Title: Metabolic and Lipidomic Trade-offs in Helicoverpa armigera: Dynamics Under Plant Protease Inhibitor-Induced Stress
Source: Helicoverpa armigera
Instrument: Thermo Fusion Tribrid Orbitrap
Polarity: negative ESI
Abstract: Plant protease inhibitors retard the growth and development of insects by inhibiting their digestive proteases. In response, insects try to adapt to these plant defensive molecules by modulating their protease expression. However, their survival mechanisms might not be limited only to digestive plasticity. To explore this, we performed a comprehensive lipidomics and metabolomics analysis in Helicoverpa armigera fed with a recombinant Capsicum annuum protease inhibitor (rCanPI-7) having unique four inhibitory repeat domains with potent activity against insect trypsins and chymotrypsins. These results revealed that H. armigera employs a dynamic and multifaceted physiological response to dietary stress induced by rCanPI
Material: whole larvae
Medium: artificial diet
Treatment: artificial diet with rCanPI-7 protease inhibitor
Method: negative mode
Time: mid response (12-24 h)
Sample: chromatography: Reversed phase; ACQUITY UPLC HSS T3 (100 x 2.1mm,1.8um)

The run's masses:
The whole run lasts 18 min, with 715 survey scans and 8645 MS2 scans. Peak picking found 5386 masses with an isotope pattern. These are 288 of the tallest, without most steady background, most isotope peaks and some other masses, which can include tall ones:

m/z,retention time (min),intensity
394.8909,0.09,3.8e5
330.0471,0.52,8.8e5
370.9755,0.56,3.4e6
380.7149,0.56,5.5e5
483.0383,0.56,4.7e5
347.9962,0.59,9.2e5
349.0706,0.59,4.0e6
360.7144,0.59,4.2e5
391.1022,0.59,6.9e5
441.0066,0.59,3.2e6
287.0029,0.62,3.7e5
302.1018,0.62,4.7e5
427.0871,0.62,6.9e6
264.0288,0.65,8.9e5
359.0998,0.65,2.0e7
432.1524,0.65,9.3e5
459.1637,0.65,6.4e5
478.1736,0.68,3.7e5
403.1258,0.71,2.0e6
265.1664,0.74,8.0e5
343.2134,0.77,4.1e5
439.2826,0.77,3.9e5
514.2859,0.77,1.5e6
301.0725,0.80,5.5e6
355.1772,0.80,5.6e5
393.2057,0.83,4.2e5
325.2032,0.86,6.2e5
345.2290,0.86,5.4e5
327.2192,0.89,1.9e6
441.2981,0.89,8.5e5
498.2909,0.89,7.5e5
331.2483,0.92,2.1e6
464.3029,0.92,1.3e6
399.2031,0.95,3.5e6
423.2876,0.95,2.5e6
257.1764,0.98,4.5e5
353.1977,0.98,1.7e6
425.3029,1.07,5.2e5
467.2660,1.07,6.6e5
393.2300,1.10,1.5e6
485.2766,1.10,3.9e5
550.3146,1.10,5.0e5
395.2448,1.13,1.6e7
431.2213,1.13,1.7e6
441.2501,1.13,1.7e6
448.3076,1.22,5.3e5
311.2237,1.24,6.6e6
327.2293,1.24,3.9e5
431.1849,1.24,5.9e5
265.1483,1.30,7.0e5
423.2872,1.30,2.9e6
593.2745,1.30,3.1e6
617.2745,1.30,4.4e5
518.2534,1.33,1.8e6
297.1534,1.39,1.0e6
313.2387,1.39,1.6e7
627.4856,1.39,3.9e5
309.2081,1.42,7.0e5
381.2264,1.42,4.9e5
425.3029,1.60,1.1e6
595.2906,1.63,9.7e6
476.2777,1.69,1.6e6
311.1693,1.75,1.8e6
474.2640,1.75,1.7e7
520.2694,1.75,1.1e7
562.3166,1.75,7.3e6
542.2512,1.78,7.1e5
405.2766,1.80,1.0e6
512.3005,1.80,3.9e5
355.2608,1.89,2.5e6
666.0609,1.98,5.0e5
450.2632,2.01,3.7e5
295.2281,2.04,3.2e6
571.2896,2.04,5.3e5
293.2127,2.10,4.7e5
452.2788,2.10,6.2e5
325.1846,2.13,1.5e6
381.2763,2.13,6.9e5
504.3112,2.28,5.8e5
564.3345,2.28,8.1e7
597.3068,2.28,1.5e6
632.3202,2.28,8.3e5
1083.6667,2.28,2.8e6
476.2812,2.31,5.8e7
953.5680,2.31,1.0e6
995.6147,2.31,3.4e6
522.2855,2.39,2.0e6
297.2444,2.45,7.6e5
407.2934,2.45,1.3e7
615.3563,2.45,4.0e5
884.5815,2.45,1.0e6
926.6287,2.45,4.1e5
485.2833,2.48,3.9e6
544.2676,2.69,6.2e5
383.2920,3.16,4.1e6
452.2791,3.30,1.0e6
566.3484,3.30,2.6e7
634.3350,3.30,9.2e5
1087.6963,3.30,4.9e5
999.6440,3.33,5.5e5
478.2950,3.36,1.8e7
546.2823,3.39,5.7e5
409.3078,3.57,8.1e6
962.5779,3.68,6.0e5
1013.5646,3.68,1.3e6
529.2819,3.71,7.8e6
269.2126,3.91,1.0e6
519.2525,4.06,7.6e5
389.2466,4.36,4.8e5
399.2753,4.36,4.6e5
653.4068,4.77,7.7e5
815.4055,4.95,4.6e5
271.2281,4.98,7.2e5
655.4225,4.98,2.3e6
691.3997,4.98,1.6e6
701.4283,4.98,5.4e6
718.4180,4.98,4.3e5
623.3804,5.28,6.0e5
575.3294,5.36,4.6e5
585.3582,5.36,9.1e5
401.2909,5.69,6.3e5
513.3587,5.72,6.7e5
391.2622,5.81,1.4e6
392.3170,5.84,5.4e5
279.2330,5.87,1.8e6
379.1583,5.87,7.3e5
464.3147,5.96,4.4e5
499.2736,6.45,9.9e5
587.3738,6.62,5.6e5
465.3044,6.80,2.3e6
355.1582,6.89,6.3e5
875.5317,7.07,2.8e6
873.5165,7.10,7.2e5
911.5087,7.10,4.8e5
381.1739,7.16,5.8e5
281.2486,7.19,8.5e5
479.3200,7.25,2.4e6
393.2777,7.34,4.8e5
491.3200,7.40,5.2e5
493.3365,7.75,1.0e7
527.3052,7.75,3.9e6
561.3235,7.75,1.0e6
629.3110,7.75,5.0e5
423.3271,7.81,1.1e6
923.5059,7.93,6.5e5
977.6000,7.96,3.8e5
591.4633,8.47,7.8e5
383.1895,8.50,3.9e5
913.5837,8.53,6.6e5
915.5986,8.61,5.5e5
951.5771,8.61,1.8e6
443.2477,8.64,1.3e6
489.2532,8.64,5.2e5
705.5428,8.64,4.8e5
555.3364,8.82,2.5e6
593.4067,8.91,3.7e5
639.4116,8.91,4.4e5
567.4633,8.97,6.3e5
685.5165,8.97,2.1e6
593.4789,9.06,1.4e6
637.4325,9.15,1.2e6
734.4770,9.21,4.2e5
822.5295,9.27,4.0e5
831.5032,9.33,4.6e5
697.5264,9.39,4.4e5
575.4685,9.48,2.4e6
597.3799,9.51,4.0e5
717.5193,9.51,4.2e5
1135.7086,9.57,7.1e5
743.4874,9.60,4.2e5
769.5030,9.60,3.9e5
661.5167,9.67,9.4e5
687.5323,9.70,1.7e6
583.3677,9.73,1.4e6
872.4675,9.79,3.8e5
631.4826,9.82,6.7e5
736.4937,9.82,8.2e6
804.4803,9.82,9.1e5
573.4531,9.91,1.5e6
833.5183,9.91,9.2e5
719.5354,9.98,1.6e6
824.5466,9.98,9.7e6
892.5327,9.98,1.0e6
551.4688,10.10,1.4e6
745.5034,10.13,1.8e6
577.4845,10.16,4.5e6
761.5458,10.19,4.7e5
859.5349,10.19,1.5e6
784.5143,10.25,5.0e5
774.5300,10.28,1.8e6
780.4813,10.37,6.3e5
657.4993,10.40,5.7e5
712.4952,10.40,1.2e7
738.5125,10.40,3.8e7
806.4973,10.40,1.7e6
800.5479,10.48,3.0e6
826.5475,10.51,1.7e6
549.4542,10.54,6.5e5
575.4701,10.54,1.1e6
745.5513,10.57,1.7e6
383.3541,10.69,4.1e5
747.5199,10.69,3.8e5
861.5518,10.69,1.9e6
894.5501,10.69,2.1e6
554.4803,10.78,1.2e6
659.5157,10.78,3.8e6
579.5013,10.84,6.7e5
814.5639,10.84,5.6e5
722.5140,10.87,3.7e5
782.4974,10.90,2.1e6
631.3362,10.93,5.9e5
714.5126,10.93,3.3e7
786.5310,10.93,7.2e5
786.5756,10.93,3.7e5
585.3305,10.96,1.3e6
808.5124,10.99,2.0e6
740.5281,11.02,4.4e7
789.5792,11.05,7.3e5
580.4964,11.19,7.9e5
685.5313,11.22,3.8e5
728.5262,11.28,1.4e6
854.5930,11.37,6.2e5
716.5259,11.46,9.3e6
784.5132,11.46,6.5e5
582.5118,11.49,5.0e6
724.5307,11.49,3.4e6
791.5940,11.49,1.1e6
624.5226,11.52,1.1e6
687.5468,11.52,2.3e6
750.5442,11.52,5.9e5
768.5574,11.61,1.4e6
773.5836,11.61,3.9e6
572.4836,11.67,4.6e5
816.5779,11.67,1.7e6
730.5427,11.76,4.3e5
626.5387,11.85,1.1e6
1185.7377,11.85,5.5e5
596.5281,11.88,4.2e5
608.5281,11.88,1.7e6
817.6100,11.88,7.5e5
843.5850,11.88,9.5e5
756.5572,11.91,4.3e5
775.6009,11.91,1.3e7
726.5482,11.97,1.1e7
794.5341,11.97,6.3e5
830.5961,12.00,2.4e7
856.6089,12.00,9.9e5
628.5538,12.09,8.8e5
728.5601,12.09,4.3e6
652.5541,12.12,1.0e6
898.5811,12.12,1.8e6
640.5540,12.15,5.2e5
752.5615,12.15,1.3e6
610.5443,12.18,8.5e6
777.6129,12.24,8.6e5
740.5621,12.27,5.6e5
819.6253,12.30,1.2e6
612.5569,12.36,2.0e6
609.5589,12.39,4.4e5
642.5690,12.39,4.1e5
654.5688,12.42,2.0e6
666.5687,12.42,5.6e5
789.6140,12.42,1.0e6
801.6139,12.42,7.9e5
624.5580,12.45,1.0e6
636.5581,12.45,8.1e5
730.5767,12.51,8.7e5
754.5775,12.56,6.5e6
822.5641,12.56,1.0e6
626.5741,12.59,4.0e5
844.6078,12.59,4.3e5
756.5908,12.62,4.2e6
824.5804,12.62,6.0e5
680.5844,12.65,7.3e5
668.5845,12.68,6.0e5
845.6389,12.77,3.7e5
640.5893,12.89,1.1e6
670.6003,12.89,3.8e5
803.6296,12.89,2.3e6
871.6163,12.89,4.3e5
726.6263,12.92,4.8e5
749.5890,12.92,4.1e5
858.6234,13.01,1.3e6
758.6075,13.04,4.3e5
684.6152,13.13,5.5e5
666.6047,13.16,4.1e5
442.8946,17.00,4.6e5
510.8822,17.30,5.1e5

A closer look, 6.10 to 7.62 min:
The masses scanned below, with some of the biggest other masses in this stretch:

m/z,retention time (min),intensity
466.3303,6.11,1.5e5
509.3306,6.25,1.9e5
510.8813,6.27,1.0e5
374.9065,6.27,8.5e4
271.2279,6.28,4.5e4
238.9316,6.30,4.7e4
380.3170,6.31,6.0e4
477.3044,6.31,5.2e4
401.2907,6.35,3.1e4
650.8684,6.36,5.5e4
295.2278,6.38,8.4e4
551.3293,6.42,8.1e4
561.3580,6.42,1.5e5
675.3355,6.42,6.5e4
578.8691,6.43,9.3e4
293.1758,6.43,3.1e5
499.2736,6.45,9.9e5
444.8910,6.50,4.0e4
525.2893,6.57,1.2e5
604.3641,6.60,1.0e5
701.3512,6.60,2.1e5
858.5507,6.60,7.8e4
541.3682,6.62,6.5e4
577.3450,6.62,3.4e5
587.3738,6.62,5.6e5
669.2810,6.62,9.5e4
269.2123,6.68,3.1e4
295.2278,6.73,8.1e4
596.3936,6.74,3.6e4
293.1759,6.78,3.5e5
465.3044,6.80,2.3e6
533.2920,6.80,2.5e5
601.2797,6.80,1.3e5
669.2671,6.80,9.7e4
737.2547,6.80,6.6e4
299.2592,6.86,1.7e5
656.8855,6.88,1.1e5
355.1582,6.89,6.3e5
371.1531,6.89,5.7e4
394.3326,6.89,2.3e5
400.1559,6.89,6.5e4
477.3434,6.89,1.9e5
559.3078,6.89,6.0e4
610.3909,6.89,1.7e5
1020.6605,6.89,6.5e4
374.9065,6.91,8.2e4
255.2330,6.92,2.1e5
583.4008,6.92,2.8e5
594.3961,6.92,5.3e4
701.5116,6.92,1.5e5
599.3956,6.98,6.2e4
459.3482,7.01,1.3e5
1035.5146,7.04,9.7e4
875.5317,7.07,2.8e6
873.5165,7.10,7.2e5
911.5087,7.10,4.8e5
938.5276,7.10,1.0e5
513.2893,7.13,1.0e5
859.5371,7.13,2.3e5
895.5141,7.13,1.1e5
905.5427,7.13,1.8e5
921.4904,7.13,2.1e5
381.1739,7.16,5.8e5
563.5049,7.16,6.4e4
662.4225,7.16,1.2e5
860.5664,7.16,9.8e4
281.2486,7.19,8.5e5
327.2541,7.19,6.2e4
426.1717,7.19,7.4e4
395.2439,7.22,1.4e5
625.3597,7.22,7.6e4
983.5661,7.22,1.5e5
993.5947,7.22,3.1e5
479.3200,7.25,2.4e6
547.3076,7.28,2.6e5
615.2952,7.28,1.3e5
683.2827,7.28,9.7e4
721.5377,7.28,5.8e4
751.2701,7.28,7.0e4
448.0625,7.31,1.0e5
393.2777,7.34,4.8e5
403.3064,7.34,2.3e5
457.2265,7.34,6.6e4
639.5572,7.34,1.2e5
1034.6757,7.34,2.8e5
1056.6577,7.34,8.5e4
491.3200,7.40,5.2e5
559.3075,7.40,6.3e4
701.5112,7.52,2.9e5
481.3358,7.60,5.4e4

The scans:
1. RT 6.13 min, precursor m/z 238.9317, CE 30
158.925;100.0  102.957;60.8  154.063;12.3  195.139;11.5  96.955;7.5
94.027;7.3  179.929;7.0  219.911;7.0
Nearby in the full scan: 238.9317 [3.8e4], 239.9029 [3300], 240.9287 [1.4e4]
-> Likely inorganic or metal-containing ion. This scan alone may not settle the call.

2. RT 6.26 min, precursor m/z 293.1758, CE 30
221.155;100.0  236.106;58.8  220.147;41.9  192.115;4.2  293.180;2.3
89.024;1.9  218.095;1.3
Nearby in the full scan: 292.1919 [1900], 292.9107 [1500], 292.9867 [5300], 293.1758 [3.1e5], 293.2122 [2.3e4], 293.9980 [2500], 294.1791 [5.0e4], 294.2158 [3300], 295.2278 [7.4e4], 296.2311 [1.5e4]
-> Formula only (level 4): ion C17H25O4-; adduct uncertain.
Assigned peaks:
- m/z 220.147 C14H20O2-•
- m/z 221.155 C14H21O2- (C3H4O2 lost)
- m/z 236.106 C13H16O4-•

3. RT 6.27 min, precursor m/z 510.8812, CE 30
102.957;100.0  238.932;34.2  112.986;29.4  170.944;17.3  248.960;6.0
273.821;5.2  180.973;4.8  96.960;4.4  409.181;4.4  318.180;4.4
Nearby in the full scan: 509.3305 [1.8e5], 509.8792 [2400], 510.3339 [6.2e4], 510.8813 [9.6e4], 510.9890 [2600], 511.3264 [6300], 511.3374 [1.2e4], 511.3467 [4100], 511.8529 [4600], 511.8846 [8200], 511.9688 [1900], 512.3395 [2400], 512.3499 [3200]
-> Likely inorganic or metal-containing ion.

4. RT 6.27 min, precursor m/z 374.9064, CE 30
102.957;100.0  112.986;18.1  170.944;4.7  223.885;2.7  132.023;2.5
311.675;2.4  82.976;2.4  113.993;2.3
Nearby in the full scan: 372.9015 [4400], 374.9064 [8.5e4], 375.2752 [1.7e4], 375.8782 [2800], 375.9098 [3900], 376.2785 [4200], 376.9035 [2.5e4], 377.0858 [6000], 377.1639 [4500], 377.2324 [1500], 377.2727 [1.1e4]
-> Probably not a sample metabolite as such: salt cluster ion, C5H5O10ClNa5-.

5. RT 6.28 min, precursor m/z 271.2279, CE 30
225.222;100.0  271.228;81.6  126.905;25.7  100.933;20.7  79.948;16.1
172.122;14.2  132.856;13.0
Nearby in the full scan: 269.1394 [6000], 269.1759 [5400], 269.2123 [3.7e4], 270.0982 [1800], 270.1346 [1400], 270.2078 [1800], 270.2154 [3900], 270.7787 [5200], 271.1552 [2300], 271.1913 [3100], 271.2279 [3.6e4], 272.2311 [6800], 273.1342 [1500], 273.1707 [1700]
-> The ion is C16H31O3-.
Assigned peaks:
- m/z 225.222 C15H29O- (CH2O2 lost)
- m/z 271.228 C16H31O3- precursor

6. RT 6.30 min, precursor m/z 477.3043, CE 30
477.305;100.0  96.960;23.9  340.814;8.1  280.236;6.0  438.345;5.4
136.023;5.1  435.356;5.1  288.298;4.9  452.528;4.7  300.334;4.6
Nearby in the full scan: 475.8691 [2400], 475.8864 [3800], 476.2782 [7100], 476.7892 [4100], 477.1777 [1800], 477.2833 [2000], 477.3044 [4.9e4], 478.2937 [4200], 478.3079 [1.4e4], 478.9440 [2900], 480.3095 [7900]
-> The ion is C28H45O4S-. This scan alone may not settle the call.

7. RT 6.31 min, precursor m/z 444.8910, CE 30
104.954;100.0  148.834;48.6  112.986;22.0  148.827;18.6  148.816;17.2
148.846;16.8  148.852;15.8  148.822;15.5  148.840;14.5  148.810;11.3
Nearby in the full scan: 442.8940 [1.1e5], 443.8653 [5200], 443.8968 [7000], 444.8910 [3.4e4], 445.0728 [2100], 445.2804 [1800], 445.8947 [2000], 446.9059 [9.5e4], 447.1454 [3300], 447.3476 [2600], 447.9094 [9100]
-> Likely inorganic or metal-containing ion.

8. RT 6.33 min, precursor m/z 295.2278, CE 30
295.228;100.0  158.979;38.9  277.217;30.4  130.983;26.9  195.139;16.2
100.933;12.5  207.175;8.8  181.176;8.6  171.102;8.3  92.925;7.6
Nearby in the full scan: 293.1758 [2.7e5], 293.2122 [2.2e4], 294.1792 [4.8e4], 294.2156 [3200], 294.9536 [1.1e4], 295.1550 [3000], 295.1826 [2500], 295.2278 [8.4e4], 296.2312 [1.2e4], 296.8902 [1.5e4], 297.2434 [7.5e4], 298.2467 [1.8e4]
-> The ion is C18H31O3-.

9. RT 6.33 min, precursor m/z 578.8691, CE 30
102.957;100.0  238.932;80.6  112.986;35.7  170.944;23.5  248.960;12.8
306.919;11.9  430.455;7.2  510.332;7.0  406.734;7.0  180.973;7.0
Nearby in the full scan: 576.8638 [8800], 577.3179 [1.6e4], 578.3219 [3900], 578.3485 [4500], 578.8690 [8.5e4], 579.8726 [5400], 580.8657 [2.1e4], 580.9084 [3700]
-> Likely inorganic or metal-containing ion.

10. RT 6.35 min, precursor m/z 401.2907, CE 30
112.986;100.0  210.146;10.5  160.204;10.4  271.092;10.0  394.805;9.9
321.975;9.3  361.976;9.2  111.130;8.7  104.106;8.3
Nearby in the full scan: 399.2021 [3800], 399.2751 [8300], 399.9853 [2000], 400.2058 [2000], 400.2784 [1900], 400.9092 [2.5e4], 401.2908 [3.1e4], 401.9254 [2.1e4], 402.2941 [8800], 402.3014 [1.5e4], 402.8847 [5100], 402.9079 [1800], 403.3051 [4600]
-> Best ion formula, uncertain: C22H41O6-. Much of the strong signal is not assigned to this ion.

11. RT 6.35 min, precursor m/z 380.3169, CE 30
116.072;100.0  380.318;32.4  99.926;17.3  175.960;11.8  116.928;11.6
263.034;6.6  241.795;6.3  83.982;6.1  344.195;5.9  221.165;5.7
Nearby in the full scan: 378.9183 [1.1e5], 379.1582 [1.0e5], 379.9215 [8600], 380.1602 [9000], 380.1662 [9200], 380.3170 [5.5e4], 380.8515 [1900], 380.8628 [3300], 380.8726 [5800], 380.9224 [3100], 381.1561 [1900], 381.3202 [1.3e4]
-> C23H42NO3-; most likely C23H43NO3 as [M-H]-. No structure assigned. Likely class: Carboxylic acids and derivatives.
Assigned peaks:
- m/z 116.072 C5H10NO2-
- m/z 380.318 C23H42NO3- precursor

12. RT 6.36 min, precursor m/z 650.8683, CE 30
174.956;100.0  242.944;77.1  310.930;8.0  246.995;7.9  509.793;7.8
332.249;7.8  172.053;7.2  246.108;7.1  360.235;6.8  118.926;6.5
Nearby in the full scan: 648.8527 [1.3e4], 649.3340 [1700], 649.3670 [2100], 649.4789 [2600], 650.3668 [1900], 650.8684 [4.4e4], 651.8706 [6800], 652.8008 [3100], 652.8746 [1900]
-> Likely inorganic or metal-containing ion. This scan alone may not settle the call.

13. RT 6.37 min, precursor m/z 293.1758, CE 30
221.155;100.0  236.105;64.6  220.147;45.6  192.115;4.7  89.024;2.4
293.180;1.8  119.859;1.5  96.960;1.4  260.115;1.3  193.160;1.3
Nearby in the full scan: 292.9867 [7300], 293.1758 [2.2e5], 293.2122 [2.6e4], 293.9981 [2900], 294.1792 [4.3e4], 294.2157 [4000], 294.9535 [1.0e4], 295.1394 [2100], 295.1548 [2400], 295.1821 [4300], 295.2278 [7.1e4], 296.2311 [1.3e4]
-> The ion is best explained as C17H25O4-.
Assigned peaks:
- m/z 220.147 C14H20O2-•
- m/z 221.155 C14H21O2- (C3H4O2 lost)
- m/z 236.105 C13H16O4-•

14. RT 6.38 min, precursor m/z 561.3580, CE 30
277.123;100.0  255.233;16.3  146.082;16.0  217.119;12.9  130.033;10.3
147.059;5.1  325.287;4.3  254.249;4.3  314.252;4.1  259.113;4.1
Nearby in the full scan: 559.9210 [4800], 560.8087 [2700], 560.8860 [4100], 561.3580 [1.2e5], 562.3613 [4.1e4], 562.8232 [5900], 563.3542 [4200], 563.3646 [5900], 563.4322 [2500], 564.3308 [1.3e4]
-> The ion is C28H53N2O7S-.
Assigned peaks:
- m/z 130.033 C5H8NOS-
- m/z 146.082 C6H12NO3-
- m/z 147.059 C5H11N2OS-
- m/z 217.119 C9H17N2O4-
- m/z 254.249 C16H32NO-
- m/z 255.233 C16H31O2-
- m/z 314.252 C18H36NOS-
- m/z 325.287 C19H37N2O2-

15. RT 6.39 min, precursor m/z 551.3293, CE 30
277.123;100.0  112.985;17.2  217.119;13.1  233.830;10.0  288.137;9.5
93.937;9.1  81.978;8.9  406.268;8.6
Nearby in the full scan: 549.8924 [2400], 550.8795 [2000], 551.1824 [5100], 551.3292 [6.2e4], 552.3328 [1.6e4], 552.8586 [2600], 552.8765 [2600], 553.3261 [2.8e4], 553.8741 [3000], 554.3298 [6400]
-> Formula candidates: C25H51N4O5S2-, score 0.19. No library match.

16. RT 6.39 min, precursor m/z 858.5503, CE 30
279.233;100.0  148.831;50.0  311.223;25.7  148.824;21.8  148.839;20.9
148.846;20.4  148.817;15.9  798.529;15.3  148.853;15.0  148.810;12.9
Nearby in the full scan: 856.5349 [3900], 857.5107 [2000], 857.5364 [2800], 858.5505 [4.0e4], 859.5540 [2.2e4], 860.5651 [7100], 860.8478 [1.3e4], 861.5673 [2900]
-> Best ion formula, uncertain: C45H81NO12P-. Much of the strong signal is not assigned to this ion.

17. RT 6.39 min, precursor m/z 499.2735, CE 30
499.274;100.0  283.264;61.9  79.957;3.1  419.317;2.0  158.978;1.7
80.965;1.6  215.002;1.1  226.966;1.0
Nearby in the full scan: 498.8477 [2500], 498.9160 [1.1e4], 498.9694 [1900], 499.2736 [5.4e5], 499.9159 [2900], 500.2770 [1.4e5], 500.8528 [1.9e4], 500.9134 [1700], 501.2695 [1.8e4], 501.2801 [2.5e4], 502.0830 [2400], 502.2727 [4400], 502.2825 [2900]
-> Best ion formula, uncertain: C26H43O7S-.
Assigned peaks:
- m/z 283.264 C18H35O2-
- m/z 499.274 C26H43O7S- precursor

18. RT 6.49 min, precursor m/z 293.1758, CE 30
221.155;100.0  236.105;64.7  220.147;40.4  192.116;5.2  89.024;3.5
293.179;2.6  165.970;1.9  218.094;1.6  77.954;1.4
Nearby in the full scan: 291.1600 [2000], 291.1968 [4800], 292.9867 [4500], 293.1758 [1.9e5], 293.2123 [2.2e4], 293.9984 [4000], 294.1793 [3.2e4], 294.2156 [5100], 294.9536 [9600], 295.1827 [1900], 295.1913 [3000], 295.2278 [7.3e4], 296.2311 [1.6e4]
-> Precursor ion composition C17H25O4-; no structure assigned.
Assigned peaks:
- m/z 220.147 C14H20O2-•
- m/z 221.155 C14H21O2- (C3H4O2 lost)
- m/z 236.105 C13H16O4-•
- m/z 293.179 C17H25O4- precursor

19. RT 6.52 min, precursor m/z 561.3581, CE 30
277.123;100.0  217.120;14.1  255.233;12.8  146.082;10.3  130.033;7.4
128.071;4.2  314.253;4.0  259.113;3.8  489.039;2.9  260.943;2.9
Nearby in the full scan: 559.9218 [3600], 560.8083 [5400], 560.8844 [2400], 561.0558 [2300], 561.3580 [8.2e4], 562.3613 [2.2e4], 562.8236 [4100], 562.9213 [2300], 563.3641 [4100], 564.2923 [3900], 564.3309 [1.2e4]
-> The ion is C28H53N2O7S-.
Assigned peaks:
- m/z 128.071 C6H10NO2-
- m/z 130.033 C5H8NOS-
- m/z 146.082 C6H12NO3-
- m/z 217.120 C9H17N2O4-
- m/z 255.233 C16H31O2-

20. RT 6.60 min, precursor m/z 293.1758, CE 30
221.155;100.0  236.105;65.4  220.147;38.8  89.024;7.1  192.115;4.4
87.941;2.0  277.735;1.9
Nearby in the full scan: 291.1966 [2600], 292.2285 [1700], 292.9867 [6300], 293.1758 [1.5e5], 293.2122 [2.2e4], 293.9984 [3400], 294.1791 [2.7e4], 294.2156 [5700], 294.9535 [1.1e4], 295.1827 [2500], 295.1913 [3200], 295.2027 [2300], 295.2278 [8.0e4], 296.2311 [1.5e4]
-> Formula only (level 4): ion C17H25O4-; adduct uncertain.
Assigned peaks:
- m/z 89.024 C3H5O3-
- m/z 220.147 C14H20O2-•
- m/z 221.155 C14H21O2- (C3H4O2 lost)
- m/z 236.105 C13H16O4-•

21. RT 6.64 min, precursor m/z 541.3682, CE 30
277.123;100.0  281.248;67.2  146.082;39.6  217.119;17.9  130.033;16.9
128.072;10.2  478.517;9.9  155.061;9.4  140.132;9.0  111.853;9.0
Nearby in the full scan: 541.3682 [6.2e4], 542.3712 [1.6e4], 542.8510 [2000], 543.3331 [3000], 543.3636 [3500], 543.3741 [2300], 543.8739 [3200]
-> C29H53N2O5S-; most likely C29H54N2O5S as [M-H]-. No structure assigned.
Assigned peaks:
- m/z 128.072 C6H10NO2-
- m/z 130.033 C5H8NOS-
- m/z 146.082 C6H12NO3-
- m/z 155.061 C10H7N2-
- m/z 217.119 C9H17N2O4-
- m/z 281.248 C18H33O2-

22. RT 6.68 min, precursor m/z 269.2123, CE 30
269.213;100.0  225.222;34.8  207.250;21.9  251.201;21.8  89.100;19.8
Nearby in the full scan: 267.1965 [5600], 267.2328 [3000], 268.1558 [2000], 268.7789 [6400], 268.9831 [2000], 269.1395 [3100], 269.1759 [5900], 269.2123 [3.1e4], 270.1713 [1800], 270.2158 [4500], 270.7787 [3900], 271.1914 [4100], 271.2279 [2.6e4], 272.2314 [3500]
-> The ion is C16H29O3-.
Assigned peaks:
- m/z 225.222 C15H29O- (CO2 lost)
- m/z 251.201 C16H27O2- (H2O lost)
- m/z 269.213 C16H29O3- precursor

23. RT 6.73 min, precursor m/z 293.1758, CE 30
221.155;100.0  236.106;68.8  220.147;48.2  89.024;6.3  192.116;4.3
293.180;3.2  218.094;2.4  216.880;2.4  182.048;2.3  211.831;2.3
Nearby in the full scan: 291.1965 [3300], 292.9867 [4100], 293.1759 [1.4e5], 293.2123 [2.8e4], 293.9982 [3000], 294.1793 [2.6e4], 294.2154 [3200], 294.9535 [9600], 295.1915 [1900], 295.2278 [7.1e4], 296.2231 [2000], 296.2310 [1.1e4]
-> The ion is best explained as C17H25O4-.
Assigned peaks:
- m/z 89.024 C3H5O3-
- m/z 220.147 C14H20O2-•
- m/z 221.155 C14H21O2- (C3H4O2 lost)
- m/z 236.106 C13H16O4-•

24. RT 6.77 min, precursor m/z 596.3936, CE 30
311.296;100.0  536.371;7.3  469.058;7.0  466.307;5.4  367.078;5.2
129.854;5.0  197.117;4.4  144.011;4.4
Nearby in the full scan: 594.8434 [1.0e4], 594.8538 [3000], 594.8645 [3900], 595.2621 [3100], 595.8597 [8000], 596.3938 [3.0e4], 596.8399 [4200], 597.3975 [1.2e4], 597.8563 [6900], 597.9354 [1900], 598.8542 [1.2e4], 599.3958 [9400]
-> Lipid: LPC 20:0 (C28H58NO7P, [M+HCOO]-). Branching and the place of the chain on the backbone are not determined.
Assigned peaks:
- m/z 311.296 C20H39O2-
- m/z 466.307 C26H45NO4P-
- m/z 536.371 C27H55NO7P- (C2H4O2 lost)

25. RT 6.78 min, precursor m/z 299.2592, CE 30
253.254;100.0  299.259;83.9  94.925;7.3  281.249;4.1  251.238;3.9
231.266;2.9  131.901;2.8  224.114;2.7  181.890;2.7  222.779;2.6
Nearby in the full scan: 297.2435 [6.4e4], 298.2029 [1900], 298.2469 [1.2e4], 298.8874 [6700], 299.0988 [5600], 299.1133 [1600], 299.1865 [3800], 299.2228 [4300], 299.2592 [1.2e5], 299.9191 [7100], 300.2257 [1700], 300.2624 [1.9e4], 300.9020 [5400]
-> The ion is C18H35O3-. Likely class: Fatty Acyls.
Assigned peaks:
- m/z 253.254 C17H33O- (CH2O2 lost)
- m/z 281.249 C18H33O2- (H2O lost)
- m/z 299.259 C18H35O3- precursor

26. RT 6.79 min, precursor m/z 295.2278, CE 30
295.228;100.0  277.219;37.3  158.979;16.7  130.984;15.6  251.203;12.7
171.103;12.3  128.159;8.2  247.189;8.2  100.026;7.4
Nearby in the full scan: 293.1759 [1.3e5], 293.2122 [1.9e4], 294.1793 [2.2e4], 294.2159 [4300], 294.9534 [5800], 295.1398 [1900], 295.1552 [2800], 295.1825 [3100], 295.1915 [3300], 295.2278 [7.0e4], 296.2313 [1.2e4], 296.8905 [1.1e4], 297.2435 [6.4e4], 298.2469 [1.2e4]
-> The ion is C18H31O3-.
Assigned peaks:
- m/z 171.103 C9H15O3-
- m/z 251.203 C16H27O2- (C2H4O lost)
- m/z 277.219 C18H29O2- (H2O lost)
- m/z 295.228 C18H31O3- precursor

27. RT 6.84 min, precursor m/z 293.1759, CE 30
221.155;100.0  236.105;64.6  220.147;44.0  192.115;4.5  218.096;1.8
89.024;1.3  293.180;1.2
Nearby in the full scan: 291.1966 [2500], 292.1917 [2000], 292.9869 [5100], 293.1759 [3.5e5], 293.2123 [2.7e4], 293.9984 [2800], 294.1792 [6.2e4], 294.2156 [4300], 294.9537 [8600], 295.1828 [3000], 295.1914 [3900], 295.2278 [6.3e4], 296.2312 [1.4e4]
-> Level 4: C17H25O4-.
Assigned peaks:
- m/z 220.147 C14H20O2-•
- m/z 221.155 C14H21O2- (C3H4O2 lost)
- m/z 236.105 C13H16O4-•

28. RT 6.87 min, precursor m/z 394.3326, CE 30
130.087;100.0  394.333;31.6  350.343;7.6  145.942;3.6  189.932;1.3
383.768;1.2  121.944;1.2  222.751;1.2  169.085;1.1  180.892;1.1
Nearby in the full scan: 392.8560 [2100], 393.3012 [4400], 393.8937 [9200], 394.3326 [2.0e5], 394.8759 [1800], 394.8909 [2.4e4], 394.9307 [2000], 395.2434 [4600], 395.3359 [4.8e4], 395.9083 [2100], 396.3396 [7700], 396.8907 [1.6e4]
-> C24H44NO3-; most likely C24H45NO3 as [M-H]-. No structure assigned.
Assigned peaks:
- m/z 130.087 C6H12NO2-
- m/z 350.343 C23H44NO- (CO2 lost)
- m/z 394.333 C24H44NO3- precursor

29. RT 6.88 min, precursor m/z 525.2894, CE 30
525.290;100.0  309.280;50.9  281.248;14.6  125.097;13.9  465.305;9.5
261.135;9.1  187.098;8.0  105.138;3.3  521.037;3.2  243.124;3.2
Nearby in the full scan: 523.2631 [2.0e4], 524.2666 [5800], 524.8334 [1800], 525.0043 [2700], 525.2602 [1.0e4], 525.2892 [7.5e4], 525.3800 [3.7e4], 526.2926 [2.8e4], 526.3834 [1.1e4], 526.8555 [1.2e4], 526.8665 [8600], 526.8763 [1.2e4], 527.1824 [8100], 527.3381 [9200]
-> Best formula C28H46O7S as [M-H]-; not identified further.
Assigned peaks:
- m/z 125.097 C8H13O-
- m/z 187.098 C9H15O4-
- m/z 243.124 C12H19O5-
- m/z 261.135 C12H21O6-
- m/z 281.248 C18H33O2-
- m/z 309.280 C20H37O2-
- m/z 525.290 C28H45O7S- precursor

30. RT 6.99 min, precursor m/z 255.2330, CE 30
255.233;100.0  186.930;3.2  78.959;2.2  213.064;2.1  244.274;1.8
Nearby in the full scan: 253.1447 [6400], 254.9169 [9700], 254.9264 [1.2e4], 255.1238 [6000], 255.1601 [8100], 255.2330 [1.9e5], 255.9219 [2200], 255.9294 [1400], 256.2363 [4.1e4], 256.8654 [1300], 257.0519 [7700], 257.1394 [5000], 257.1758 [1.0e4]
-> Best ion formula, uncertain: C16H31O2-. May be an in-source fragment.

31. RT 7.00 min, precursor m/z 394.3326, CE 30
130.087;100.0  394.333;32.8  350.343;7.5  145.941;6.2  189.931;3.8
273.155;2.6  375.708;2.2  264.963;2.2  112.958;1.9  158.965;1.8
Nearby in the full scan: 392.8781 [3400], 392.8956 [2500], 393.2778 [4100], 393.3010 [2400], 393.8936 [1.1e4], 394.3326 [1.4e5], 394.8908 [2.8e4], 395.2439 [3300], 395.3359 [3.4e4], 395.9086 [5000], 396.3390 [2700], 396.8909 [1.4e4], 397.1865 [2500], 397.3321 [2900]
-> C24H44NO3-; most likely C24H45NO3 as [M-H]-. No structure assigned.
Assigned peaks:
- m/z 130.087 C6H12NO2-
- m/z 350.343 C23H44NO- (CO2 lost)
- m/z 394.333 C24H44NO3- precursor

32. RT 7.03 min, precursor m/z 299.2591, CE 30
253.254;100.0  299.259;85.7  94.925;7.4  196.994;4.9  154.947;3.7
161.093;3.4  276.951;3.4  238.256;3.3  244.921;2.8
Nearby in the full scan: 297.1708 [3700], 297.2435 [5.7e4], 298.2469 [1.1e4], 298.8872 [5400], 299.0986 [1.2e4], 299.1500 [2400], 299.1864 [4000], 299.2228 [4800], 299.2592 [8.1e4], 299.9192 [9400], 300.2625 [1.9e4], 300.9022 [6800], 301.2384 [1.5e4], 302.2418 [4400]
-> The ion is C18H35O3-.
Assigned peaks:
- m/z 253.254 C17H33O- (CH2O2 lost)
- m/z 299.259 C18H35O3- precursor

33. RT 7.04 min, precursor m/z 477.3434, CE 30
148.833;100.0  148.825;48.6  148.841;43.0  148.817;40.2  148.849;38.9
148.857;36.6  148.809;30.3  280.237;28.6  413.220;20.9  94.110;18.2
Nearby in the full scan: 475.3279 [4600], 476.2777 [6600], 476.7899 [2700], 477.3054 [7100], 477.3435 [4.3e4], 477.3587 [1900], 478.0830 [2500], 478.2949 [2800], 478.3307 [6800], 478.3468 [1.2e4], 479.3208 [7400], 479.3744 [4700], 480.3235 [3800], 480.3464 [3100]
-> Best ion formula, uncertain: C25H49O8-. This scan alone may not settle the call. Much of the strong signal is not assigned to this ion.

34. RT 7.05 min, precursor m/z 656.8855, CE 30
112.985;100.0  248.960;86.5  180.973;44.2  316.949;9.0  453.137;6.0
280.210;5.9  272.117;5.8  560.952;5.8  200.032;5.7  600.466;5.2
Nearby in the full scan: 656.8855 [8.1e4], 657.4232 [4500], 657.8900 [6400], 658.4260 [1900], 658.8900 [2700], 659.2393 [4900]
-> Likely inorganic or metal-containing ion.

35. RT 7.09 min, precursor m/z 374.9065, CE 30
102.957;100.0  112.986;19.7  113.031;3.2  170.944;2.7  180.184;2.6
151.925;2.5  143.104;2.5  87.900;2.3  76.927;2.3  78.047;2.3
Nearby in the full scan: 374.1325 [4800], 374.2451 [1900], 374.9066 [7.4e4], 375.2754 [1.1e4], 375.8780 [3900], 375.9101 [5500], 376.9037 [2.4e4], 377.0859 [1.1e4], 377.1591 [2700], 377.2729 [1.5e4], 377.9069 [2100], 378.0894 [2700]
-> Probably not a sample metabolite as such: salt cluster ion, C5H5O10ClNa5-.

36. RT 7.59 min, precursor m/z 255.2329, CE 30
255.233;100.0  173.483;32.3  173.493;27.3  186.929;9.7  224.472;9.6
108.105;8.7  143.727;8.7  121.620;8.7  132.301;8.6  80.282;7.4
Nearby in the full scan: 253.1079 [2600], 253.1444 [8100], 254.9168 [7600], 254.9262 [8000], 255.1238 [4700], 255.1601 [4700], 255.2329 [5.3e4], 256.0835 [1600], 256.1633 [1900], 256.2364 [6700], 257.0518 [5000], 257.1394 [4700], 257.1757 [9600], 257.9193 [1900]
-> Best ion formula, uncertain: C16H31O2-. This scan alone may not settle the call.

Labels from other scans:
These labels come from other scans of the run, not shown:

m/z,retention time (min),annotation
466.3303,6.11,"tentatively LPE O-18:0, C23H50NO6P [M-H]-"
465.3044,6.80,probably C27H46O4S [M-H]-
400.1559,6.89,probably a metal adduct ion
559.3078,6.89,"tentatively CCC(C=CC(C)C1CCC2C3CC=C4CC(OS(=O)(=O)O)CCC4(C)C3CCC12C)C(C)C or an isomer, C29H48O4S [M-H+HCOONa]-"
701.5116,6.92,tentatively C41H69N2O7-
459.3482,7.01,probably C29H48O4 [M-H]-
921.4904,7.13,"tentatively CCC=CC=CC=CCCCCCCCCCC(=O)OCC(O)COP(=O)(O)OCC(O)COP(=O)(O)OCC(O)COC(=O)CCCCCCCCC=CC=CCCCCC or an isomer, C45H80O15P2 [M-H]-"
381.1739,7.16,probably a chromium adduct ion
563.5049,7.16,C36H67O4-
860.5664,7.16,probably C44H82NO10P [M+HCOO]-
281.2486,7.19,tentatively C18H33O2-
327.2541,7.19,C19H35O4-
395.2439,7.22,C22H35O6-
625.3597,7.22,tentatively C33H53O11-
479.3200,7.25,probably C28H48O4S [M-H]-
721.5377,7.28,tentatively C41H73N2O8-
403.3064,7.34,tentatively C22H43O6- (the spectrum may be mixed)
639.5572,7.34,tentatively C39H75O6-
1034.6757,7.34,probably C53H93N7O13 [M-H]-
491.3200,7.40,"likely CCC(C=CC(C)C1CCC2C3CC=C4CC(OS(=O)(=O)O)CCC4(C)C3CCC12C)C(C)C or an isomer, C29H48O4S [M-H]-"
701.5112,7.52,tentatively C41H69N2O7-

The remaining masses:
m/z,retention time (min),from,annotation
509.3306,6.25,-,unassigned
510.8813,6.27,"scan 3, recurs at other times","probably an inorganic or metal-containing ion (perhaps background, or a peak's tail)"
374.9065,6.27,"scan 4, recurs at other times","probably a salt cluster ion (perhaps background, or a peak's tail)"
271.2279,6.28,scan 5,C16H31O3-
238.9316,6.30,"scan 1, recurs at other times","probably an inorganic or metal-containing ion (perhaps background, or a peak's tail)"
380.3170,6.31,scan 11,probably C23H43NO3 [M-H]-
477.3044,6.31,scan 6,probably C28H45O4S-
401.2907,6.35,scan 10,tentatively C22H41O6- (the spectrum may be mixed)
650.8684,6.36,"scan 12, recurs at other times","probably an inorganic or metal-containing ion (perhaps background, or a peak's tail)"
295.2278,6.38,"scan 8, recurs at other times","probably C18H31O3- (perhaps background, or a peak's tail)"
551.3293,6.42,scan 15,unassigned
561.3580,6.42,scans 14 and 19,C28H53N2O7S-
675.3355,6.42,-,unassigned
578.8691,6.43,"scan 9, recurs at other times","probably an inorganic or metal-containing ion (perhaps background, or a peak's tail)"
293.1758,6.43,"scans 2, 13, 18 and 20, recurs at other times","C17H25O4- (perhaps background, or a peak's tail)"
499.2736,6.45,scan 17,tentatively C26H43O7S-
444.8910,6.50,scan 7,probably an inorganic or metal-containing ion
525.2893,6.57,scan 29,probably C28H46O7S [M-H]-
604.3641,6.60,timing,probably [M+NO3]- of the molecule that gives 541.3682 (C29H54N2O5S)
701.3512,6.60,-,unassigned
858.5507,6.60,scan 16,tentatively C45H81NO12P- (the spectrum may be mixed)
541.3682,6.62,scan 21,probably C29H54N2O5S [M-H]-
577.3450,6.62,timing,probably [M+Cl]- of the molecule that gives 541.3682 (C29H54N2O5S)
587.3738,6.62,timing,probably [M+HCOO]- of the molecule that gives 541.3682 (C29H54N2O5S)
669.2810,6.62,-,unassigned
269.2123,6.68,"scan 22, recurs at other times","C16H29O3- (perhaps background, or a peak's tail)"
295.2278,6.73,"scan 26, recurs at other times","C18H31O3- (perhaps background, or a peak's tail)"
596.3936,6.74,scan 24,"LPC 20:0, C28H58NO7P [M+HCOO]-"
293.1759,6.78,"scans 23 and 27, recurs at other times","C17H25O4- (perhaps background, or a peak's tail)"
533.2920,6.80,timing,probably [M-H+HCOONa]- of the molecule that gives 465.3044 (C27H46O4S)
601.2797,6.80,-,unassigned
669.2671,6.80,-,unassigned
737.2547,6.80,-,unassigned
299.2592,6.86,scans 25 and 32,C18H35O3-
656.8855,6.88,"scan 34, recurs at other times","probably an inorganic or metal-containing ion (perhaps background, or a peak's tail)"
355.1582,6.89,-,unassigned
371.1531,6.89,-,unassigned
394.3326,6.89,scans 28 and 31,probably C24H45NO3 [M-H]-
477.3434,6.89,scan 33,tentatively C25H49O8- (the spectrum may be mixed)
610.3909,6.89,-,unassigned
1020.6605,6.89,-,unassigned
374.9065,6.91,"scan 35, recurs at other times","probably a salt cluster ion (perhaps background, or a peak's tail)"
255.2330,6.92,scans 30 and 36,tentatively C16H31O2-
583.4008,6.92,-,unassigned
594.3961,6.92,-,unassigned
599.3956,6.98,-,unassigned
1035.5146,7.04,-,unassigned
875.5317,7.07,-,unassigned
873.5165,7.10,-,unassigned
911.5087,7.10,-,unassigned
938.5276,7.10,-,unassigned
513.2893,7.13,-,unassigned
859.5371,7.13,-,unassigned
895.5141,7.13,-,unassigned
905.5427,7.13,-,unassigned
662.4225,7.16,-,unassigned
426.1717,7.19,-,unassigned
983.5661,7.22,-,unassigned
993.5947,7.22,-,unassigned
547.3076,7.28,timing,probably [M-H+HCOONa]- of the molecule that gives 479.3200 (C28H48O4S)
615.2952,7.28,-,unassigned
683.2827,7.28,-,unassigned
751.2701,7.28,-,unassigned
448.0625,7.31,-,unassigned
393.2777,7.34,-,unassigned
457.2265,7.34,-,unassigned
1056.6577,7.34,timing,probably [M+Na-2H]- of the molecule that gives 1034.6757 (C53H93N7O13)
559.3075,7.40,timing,probably [M-H+HCOONa]- of the molecule that gives 491.3200 (C29H48O4S)
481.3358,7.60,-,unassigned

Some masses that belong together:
- At 6.62 min, 4 masses probably come from one molecule, C29H54N2O5S: 541.3682 [M-H]-, 587.3738 [M+HCOO]-, 577.3450 [M+Cl]- and 604.3641 [M+NO3]-.
- At 6.80 min, 2 masses probably come from one molecule, C27H46O4S: 465.3044 [M-H]- and 533.2920 [M-H+HCOONa]-.
- At 7.25 min, 2 masses probably come from one molecule, C28H48O4S: 479.3200 [M-H]- and 547.3076 [M-H+HCOONa]-.
- At 7.34 min, 2 masses probably come from one molecule, C53H93N7O13: 1034.6757 [M-H]- and 1056.6577 [M+Na-2H]-.
- At 7.40 min, 2 masses probably come from one molecule, likely CCC(C=CC(C)C1CCC2C3CC=C4CC(OS(=O)(=O)O)CCC4(C)C3CCC12C)C(C)C or an isomer (C29H48O4S): 491.3200 [M-H]- and 559.3075 [M-H+HCOONa]-.